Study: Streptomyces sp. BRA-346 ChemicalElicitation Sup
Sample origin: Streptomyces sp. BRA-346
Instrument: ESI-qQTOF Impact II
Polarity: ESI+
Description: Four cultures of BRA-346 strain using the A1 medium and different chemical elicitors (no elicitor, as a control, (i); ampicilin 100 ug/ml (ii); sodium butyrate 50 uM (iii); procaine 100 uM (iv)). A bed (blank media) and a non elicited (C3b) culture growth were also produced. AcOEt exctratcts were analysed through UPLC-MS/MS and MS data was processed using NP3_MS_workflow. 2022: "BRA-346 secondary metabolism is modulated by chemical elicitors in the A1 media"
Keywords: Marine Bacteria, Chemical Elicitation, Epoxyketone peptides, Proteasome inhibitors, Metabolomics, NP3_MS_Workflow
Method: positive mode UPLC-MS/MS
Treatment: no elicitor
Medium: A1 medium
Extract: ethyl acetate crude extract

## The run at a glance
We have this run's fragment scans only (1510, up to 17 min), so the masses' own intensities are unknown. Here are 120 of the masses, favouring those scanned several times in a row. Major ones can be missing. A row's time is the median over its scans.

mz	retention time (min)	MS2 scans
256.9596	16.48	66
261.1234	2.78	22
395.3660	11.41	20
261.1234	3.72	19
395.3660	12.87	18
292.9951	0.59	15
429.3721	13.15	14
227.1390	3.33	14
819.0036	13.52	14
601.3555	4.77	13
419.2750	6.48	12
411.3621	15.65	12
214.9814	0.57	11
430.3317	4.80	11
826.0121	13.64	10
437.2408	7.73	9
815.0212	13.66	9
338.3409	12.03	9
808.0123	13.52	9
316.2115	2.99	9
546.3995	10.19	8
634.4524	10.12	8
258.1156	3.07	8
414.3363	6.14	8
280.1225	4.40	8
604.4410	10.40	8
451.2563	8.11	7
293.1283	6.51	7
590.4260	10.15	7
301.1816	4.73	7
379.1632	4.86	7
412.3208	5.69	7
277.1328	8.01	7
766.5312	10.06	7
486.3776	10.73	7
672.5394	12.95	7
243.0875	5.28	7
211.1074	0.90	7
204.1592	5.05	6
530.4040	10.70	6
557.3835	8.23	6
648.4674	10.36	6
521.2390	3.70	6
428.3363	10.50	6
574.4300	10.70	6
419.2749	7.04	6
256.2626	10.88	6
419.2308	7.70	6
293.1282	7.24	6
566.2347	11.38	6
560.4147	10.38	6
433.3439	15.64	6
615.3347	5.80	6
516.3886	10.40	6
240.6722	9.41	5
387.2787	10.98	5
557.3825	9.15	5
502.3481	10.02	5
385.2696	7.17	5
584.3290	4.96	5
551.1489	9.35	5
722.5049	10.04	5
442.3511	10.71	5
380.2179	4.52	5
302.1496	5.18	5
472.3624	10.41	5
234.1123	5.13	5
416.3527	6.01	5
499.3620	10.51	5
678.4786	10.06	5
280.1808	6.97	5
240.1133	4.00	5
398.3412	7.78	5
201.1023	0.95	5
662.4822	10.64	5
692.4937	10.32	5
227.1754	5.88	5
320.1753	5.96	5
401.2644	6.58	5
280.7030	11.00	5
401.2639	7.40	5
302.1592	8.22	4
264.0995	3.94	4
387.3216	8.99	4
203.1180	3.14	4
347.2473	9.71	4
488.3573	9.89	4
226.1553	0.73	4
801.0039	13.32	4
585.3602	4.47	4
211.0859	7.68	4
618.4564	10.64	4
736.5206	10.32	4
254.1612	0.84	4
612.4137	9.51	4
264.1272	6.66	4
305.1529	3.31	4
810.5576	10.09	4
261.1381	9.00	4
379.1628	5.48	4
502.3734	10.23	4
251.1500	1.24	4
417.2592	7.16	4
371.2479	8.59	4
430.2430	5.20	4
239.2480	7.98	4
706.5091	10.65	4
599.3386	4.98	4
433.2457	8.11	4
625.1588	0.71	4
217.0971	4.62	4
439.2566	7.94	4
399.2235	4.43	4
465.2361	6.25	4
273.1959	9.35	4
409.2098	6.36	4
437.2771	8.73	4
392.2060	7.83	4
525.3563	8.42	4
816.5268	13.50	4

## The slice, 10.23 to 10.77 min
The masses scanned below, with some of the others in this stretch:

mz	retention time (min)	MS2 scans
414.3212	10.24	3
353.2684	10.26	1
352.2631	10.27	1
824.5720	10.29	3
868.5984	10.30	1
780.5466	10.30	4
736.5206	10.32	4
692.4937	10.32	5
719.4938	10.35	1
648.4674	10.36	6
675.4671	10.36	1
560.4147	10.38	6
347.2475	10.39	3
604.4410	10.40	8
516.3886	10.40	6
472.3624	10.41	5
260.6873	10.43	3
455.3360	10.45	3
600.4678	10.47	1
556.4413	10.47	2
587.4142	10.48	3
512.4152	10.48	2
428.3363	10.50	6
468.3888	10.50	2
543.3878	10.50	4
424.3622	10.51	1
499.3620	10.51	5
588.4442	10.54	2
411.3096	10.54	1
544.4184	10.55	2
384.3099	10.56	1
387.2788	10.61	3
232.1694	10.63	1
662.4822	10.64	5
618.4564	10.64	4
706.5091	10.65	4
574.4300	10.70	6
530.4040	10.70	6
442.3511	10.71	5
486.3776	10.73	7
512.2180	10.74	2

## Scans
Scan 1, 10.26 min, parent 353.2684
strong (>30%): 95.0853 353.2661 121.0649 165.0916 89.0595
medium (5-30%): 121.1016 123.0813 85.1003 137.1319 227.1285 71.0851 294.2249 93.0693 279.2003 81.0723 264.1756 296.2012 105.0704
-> [M+H]+ of C21H36O4; best candidate, uncertain: 2-[2-[2-(4-nonylphenoxy)ethoxy]ethoxy]ethanol, CCCCCCCCCc1ccc(OCCOCCOCCO)cc1. Estimated probability 0.62.
Assigned peaks: 353.2661 = C21H37O4+ precursor; 227.1285 = C12H19O4+ (C9H18 lost); 165.0916 = C10H13O2+ (C11H24O2 lost); 137.1319 = C10H17+; 123.0813 = C8H11O+; 121.1016 = C9H13+; 121.0649 = C8H9O+; 105.0704 = C8H9+; 95.0853 = C7H11+; 93.0693 = C7H9+; 85.1003 = C6H13+; 71.0851 = C5H11+
Chance of each structure for C21H36O4 [M+H]+: 0.62 2-[2-[2-(4-nonylphenoxy)ethoxy]ethoxy]ethanol, CCCCCCCCCc1ccc(OCCOCCOCCO)cc1; 0.38 other

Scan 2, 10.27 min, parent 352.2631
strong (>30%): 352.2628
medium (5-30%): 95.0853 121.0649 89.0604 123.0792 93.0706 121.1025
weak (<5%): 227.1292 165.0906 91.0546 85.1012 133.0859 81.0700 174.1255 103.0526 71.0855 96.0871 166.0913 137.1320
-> Composition C24H34NO+; not identified further. This scan alone may not settle the call. Estimated probability 0.97.
Assigned peaks: 352.2628 = C24H34NO+ precursor; 137.1320 = C10H17+; 121.0649 = C8H9O+; 95.0853 = C7H11+; 93.0706 = C7H9+; 91.0546 = C7H7+; 85.1012 = C6H13+; 81.0700 = C6H9+; 71.0855 = C5H11+

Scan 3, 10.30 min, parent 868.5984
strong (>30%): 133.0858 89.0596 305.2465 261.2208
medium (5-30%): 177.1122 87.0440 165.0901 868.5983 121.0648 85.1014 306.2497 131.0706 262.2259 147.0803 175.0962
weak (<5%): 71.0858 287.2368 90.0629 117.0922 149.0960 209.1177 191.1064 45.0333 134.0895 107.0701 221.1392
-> Ion formula probably C44H86NO15+. Estimated probability 0.59.
Assigned peaks: 868.5983 = C44H86NO15+ precursor; 305.2465 = C20H33O2+; 261.2208 = C18H29O+; 177.1122 = C8H17O4+; 175.0962 = C8H15O4+; 165.0901 = C10H13O2+; 147.0803 = C10H11O+; 133.0858 = C6H13O3+; 131.0706 = C6H11O3+; 121.0648 = C8H9O+; 89.0596 = C4H9O2+; 87.0440 = C4H7O2+; 85.1014 = C6H13+; 71.0858 = C5H11+
Chance of each structure for C44H82O15 [M+NH4]+: 0.22 CCCCCCCCCCc1ccc(OCCOCCOCCOCCOCCOCCOCCOCCOCCOCCOCCOCCOCCOCCO)cc1 (in silico); 0.78 other

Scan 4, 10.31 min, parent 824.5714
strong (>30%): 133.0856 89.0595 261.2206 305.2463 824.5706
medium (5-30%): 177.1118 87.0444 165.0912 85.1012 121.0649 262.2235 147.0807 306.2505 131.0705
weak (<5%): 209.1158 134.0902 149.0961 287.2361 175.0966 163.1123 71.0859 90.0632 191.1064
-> C42H82NO14+; most likely C42H78O14 as [M+NH4]+. No structure assigned. Estimated probability 0.89.
Assigned peaks: 824.5706 = C42H82NO14+ precursor; 261.2206 = C18H29O+; 177.1118 = C8H17O4+; 165.0912 = C10H13O2+; 147.0807 = C10H11O+; 133.0856 = C6H13O3+; 131.0705 = C6H11O3+; 121.0649 = C8H9O+; 89.0595 = C4H9O2+; 87.0444 = C4H7O2+; 85.1012 = C6H13+
Chance of each structure for C42H78O14 [M+NH4]+: 0.19 CCCCCCCCCCc1ccc(OCCOCCOCCOCCOCCOCCOCCOCCOCCOCCOCCOCCOCCO)cc1 (in silico); 0.81 other

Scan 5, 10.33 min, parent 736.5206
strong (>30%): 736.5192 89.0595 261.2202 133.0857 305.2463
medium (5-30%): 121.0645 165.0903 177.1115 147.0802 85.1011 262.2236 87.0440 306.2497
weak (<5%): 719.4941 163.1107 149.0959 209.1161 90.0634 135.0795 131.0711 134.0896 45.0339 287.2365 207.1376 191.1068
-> C38H74NO12+; most likely C38H70O12 as [M+NH4]+. No structure assigned. Estimated probability 0.82.
Assigned peaks: 736.5192 = C38H74NO12+ precursor; 719.4941 = C38H71O12+ (NH3 lost); 177.1115 = C8H17O4+; 165.0903 = C10H13O2+; 147.0802 = C10H11O+; 133.0857 = C6H13O3+; 121.0645 = C8H9O+; 89.0595 = C4H9O2+; 87.0440 = C4H7O2+; 85.1011 = C6H13+
Chance of each structure for C38H70O12 [M+NH4]+: 0.12 CCCCCCCCCCc1ccc(OCCOCCOCCOCCOCCOCCOCCOCCOCCOCCOCCO)cc1 (in silico); 0.88 other

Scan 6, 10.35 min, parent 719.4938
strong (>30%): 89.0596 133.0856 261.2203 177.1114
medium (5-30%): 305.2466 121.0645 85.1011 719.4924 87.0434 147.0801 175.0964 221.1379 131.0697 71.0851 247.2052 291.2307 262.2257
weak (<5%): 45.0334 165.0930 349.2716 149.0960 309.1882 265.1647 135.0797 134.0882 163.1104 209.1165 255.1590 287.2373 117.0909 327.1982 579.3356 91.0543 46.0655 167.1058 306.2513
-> Elutes with scan 5, and the two masses fit one molecule, C38H70O12, as [M+NH4]+ there and [M+H]+ here. That would make the ion C38H71O12+.
Assigned peaks: 719.4924 = C38H71O12+ precursor; 305.2466 = C20H33O2+; 265.1647 = C12H25O6+; 247.2052 = C17H27O+; 221.1379 = C10H21O5+; 177.1114 = C8H17O4+; 175.0964 = C8H15O4+; 149.0960 = C10H13O+; 147.0801 = C10H11O+; 133.0856 = C6H13O3+; 131.0697 = C6H11O3+; 121.0645 = C8H9O+; 89.0596 = C4H9O2+; 87.0434 = C4H7O2+; 85.1011 = C6H13+; 71.0851 = C5H11+; 45.0334 = C2H5O+

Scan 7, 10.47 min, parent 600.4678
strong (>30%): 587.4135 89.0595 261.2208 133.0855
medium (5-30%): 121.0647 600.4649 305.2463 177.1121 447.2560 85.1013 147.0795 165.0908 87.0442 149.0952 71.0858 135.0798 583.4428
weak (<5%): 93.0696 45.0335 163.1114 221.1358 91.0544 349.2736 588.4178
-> Composition C30H66NO10+; not identified further. Estimated probability 0.99.
Assigned peaks: 600.4649 = C30H66NO10+ precursor; 583.4428 = C30H63O10+ (NH3 lost); 261.2208 = C18H29O+; 177.1121 = C8H17O4+; 165.0908 = C10H13O2+; 149.0952 = C10H13O+; 147.0795 = C10H11O+; 135.0798 = C9H11O+; 133.0855 = C6H13O3+; 121.0647 = C8H9O+; 93.0696 = C7H9+; 89.0595 = C4H9O2+; 87.0442 = C4H7O2+; 85.1013 = C6H13+; 71.0858 = C5H11+

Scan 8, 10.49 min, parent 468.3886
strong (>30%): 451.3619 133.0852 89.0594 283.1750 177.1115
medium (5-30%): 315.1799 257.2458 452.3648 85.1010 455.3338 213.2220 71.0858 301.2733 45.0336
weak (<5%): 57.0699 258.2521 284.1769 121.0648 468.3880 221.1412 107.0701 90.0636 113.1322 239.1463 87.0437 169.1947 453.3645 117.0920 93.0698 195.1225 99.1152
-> Tentatively Hexaethylene glycol monododecyl ether, CCCCCCCCCCCCOCCOCCOCCOCCOCCOCCO or a related isomer (C24H50O7, [M+NH4]+). Estimated probability 0.69. Class: Organooxygen compounds.
Assigned peaks: 468.3880 = C24H54NO7+ precursor; 451.3619 = C24H51O7+ (NH3 lost); 283.1750 = C12H27O7+ (C12H27N lost); 213.2220 = C14H29O+; 85.1010 = C6H13+; 71.0858 = C5H11+; 57.0699 = C4H9+; 45.0336 = C2H5O+

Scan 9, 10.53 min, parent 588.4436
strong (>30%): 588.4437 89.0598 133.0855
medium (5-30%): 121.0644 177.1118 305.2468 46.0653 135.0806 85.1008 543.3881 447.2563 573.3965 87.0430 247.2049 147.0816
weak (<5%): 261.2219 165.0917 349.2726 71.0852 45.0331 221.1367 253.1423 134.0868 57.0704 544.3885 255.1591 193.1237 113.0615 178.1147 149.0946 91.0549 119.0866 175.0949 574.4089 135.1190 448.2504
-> Small ions: 135.0806 C9H11O+, 133.0855 C6H13O3+, 121.0644 C8H9O+, 89.0598 C4H9O2+, 85.1008 C6H13+, 71.0852 C5H11+, 57.0704 C4H9+, 46.0653 C2H8N+, 45.0331 C2H5O+. Commonly read as 133.0855 (polyethylene glycol unit), 89.0598 (polyethylene glycol unit), though other structures fit.

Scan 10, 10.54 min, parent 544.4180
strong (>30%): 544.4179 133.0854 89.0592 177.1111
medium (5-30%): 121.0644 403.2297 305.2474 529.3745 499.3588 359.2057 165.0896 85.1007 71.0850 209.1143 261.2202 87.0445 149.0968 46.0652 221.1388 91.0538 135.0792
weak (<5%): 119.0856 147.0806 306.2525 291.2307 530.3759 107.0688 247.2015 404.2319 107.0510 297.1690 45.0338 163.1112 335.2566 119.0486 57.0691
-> Ion formula probably C30H58NO7+. The call may need more than this one scan. Estimated probability 0.76.
Assigned peaks: 544.4179 = C30H58NO7+ precursor; 359.2057 = C18H31O7+ (C12H27N lost); 297.1690 = C16H25O5+; 163.1112 = C11H15O+; 149.0968 = C10H13O+; 147.0806 = C10H11O+; 121.0644 = C8H9O+; 119.0856 = C9H11+; 119.0486 = C8H7O+; 91.0538 = C7H7+; 87.0445 = C4H7O2+; 85.1007 = C6H13+; 71.0850 = C5H11+; 45.0338 = C2H5O+

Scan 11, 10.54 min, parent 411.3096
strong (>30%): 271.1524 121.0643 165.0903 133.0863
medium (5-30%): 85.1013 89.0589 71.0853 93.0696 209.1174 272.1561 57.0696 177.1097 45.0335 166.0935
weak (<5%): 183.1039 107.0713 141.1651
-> C24H43O5+; most likely C24H42O5 as [M+H]+. No structure assigned. Estimated probability 0.99.
Assigned peaks: 209.1174 = C12H17O3+; 165.0903 = C10H13O2+; 121.0643 = C8H9O+; 93.0696 = C7H9+; 85.1013 = C6H13+; 71.0853 = C5H11+; 57.0696 = C4H9+; 45.0335 = C2H5O+

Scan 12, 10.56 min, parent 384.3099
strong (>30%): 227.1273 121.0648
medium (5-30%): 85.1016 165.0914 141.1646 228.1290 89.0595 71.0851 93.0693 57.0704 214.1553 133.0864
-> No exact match. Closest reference: MG 18:3 ([M+NH4]+ 370.2952), shifted by +14.0157 (+CH2). Ion C22H42NO4+, neutral C22H38O4. The link is tentative.
Assigned peaks: 227.1273 = C12H19O4+ (C10H23N lost); 165.0914 = C10H13O2+; 121.0648 = C8H9O+; 93.0693 = C7H9+; 85.1016 = C6H13+; 71.0851 = C5H11+; 57.0704 = C4H9+

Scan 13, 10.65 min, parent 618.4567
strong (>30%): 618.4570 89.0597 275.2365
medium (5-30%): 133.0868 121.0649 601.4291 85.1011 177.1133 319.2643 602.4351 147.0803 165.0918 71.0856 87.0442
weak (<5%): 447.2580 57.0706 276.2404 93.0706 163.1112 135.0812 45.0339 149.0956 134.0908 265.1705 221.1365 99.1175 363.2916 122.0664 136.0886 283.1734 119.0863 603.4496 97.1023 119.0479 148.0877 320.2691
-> C33H64NO9+; most likely C33H60O9 as [M+NH4]+. No structure assigned. Estimated probability 0.99.
Assigned peaks: 618.4570 = C33H64NO9+ precursor; 601.4291 = C33H61O9+ (NH3 lost); 447.2580 = C22H39O9+ (C11H25N lost); 319.2643 = C21H35O2+; 275.2365 = C19H31O+; 165.0918 = C10H13O2+; 163.1112 = C11H15O+; 149.0956 = C10H13O+; 147.0803 = C10H11O+; 135.0812 = C9H11O+; 121.0649 = C8H9O+; 93.0706 = C7H9+; 87.0442 = C4H7O2+; 85.1011 = C6H13+; 71.0856 = C5H11+; 57.0706 = C4H9+; 45.0339 = C2H5O+
Chance of each structure for C33H60O9 [M+NH4]+: 0.19 CCCCCCCCCCCc1ccc(OCCOCCOCCOCCOCCOCCOCCOCCO)cc1 (in silico); 0.81 other

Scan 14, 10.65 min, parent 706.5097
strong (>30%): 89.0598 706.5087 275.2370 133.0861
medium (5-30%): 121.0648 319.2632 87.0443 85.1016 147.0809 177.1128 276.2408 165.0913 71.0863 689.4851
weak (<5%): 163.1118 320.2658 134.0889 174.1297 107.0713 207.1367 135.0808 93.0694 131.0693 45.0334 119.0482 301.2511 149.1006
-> C37H72NO11+; most likely C37H68O11 as [M+NH4]+. No structure assigned. Estimated probability 0.94.
Assigned peaks: 706.5087 = C37H72NO11+ precursor; 689.4851 = C37H69O11+ (NH3 lost); 319.2632 = C21H35O2+; 275.2370 = C19H31O+; 165.0913 = C10H13O2+; 147.0809 = C10H11O+; 121.0648 = C8H9O+; 87.0443 = C4H7O2+; 85.1016 = C6H13+; 71.0863 = C5H11+
Chance of each structure for C37H68O11 [M+NH4]+: 0.15 CCCCCCCCCCCc1ccc(OCCOCCOCCOCCOCCOCCOCCOCCOCCOCCO)cc1 (in silico); 0.85 other

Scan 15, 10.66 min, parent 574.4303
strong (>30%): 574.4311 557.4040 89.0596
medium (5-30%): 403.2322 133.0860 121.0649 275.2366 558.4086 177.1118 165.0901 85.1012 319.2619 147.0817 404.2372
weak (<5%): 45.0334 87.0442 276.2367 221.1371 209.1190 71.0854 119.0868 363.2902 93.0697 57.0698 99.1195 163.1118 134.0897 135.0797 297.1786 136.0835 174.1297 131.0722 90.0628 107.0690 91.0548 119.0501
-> C31H60NO8+; most likely C31H56O8 as [M+NH4]+. No structure assigned. Estimated probability 0.97.
Assigned peaks: 574.4311 = C31H60NO8+ precursor; 557.4040 = C31H57O8+ (NH3 lost); 403.2322 = C20H35O8+ (C11H25N lost); 275.2366 = C19H31O+; 165.0901 = C10H13O2+; 121.0649 = C8H9O+; 93.0697 = C7H9+; 87.0442 = C4H7O2+; 85.1012 = C6H13+; 71.0854 = C5H11+; 57.0698 = C4H9+; 45.0334 = C2H5O+
Chance of each structure for C31H56O8 [M+NH4]+: 0.15 CCCCCCCCCCCc1ccc(OCCOCCOCCOCCOCCOCCOCCO)cc1 (in silico); 0.85 other

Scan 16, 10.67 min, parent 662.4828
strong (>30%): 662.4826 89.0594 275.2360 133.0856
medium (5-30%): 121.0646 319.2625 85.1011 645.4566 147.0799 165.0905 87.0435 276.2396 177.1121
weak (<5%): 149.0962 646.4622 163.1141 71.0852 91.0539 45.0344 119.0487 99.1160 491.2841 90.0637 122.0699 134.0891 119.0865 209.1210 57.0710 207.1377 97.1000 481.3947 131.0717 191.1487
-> C35H68NO10+; most likely C35H64O10 as [M+NH4]+. No structure assigned. Estimated probability 0.99.
Assigned peaks: 662.4826 = C35H68NO10+ precursor; 645.4566 = C35H65O10+ (NH3 lost); 319.2625 = C21H35O2+; 165.0905 = C10H13O2+; 149.0962 = C10H13O+; 147.0799 = C10H11O+; 121.0646 = C8H9O+; 87.0435 = C4H7O2+; 85.1011 = C6H13+
Chance of each structure for C35H64O10 [M+NH4]+: 0.17 CCCCCCCCCCCc1ccc(OCCOCCOCCOCCOCCOCCOCCOCCOCCO)cc1 (in silico); 0.03 CCCCCCCCCc1ccc(CCOCCOCCOCCOCCOCCOCCOCCOCCOCCO)cc1; 0.80 other

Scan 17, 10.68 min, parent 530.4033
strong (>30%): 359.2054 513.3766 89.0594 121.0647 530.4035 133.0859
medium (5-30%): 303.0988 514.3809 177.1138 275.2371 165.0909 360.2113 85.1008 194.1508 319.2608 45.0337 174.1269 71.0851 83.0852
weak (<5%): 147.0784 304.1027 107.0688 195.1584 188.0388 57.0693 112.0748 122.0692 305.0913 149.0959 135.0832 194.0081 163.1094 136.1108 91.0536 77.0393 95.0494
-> C29H56NO7+; most likely C29H52O7 as [M+NH4]+. No structure assigned. Estimated probability 0.98.
Assigned peaks: 530.4035 = C29H56NO7+ precursor; 359.2054 = C18H31O7+ (C11H25N lost); 275.2371 = C19H31O+; 174.1269 = C12H16N+; 165.0909 = C10H13O2+; 121.0647 = C8H9O+; 85.1008 = C6H13+; 83.0852 = C6H11+; 71.0851 = C5H11+; 57.0693 = C4H9+; 45.0337 = C2H5O+
Chance of each structure for C29H52O7 [M+NH4]+: 0.13 CCCCCCCCCCCc1ccc(OCCOCCOCCOCCOCCOCCO)cc1 (in silico); 0.06 CCCCCCCCC(C)(C)c1ccc(OCCOCCOCCOCCOCCOCCO)cc1 (in silico); 0.81 other

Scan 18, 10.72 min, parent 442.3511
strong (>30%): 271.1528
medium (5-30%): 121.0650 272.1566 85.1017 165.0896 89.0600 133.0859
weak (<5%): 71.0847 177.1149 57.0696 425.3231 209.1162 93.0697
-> C25H48NO5+; most likely C25H44O5 as [M+NH4]+. No structure assigned.

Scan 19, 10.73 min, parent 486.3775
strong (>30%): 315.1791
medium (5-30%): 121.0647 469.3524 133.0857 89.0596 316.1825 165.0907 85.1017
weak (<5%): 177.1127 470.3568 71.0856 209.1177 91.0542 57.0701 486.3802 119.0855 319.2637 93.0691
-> C27H52NO6+; most likely C27H48O6 as [M+NH4]+. No structure assigned.

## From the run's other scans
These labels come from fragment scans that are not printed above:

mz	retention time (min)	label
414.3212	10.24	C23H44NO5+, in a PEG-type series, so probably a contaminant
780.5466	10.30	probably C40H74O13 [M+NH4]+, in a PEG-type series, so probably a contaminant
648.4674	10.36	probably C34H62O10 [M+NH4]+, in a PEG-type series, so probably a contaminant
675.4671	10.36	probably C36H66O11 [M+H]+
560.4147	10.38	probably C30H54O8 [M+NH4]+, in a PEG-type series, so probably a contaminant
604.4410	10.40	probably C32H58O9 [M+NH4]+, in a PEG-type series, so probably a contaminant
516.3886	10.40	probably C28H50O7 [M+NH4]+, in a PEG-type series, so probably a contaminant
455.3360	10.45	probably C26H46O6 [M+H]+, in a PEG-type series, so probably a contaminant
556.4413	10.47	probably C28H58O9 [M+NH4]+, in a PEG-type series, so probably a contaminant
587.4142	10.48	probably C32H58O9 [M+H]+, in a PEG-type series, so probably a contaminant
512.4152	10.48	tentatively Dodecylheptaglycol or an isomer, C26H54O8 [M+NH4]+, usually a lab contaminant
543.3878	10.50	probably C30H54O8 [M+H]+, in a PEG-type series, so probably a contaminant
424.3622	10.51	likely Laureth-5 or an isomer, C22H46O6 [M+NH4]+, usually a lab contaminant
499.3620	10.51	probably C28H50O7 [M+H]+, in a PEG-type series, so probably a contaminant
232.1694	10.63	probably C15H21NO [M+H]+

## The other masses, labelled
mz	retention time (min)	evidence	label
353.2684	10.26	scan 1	tentatively 2-[2-[2-(4-nonylphenoxy)ethoxy]ethoxy]ethanol, C21H36O4 [M+H]+, usually a lab contaminant
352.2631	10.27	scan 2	probably C24H34NO+
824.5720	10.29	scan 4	probably C42H78O14 [M+NH4]+, in a PEG-type series, so probably a contaminant
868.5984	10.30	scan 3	tentatively C44H86NO15+, in a PEG-type series, so probably a contaminant
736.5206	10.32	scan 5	probably C38H70O12 [M+NH4]+, in a PEG-type series, so probably a contaminant
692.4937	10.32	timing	probably [M+NH4]+ of the molecule that gives 675.4671 (C36H66O11)
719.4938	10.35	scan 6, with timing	probably [M+H]+ of the molecule that gives 736.5206 (C38H70O12), in a PEG-type series, so probably a contaminant
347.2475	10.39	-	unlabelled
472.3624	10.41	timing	probably [M+NH4]+ of the molecule that gives 455.3360 (C26H46O6), in a PEG-type series, so probably a contaminant
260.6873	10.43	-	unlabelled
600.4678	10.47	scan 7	C30H66NO10+, in a PEG-type series, so probably a contaminant
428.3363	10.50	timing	probably [M+NH4]+ of the molecule that gives 411.3096 (C24H42O5), in a PEG-type series, so probably a contaminant
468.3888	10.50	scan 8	tentatively Hexaethylene glycol monododecyl ether or an isomer, C24H50O7 [M+NH4]+, usually a lab contaminant
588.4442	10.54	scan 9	unlabelled
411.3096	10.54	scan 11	probably C24H42O5 [M+H]+, in a PEG-type series, so probably a contaminant
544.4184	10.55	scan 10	tentatively C30H58NO7+
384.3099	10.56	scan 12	probably C22H38O4 [M+NH4]+, in a PEG-type series, so probably a contaminant
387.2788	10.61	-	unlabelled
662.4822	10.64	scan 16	probably C35H64O10 [M+NH4]+, in a PEG-type series, so probably a contaminant
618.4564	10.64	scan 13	probably C33H60O9 [M+NH4]+, in a PEG-type series, so probably a contaminant
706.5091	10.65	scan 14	probably C37H68O11 [M+NH4]+, in a PEG-type series, so probably a contaminant
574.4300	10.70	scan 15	probably C31H56O8 [M+NH4]+, in a PEG-type series, so probably a contaminant
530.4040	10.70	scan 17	probably C29H52O7 [M+NH4]+, in a PEG-type series, so probably a contaminant
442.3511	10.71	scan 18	probably C25H44O5 [M+NH4]+, in a PEG-type series, so probably a contaminant
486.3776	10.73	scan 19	probably C27H48O6 [M+NH4]+, in a PEG-type series, so probably a contaminant
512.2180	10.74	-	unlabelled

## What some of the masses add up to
- At 10.32 min, 2 masses probably come from one molecule, C38H70O12, in a PEG-type series, so probably a contaminant: 736.5206 [M+NH4]+ and 719.4938 [M+H]+.
- At 10.36 min, 2 masses probably come from one molecule, C36H66O11: 675.4671 [M+H]+ and 692.4937 [M+NH4]+.
- At 10.45 min, 2 masses probably come from one molecule, C26H46O6, in a PEG-type series, so probably a contaminant: 455.3360 [M+H]+ and 472.3624 [M+NH4]+.
- At 10.54 min, 2 masses probably come from one molecule, C24H42O5, in a PEG-type series, so probably a contaminant: 411.3096 [M+H]+ and 428.3363 [M+NH4]+.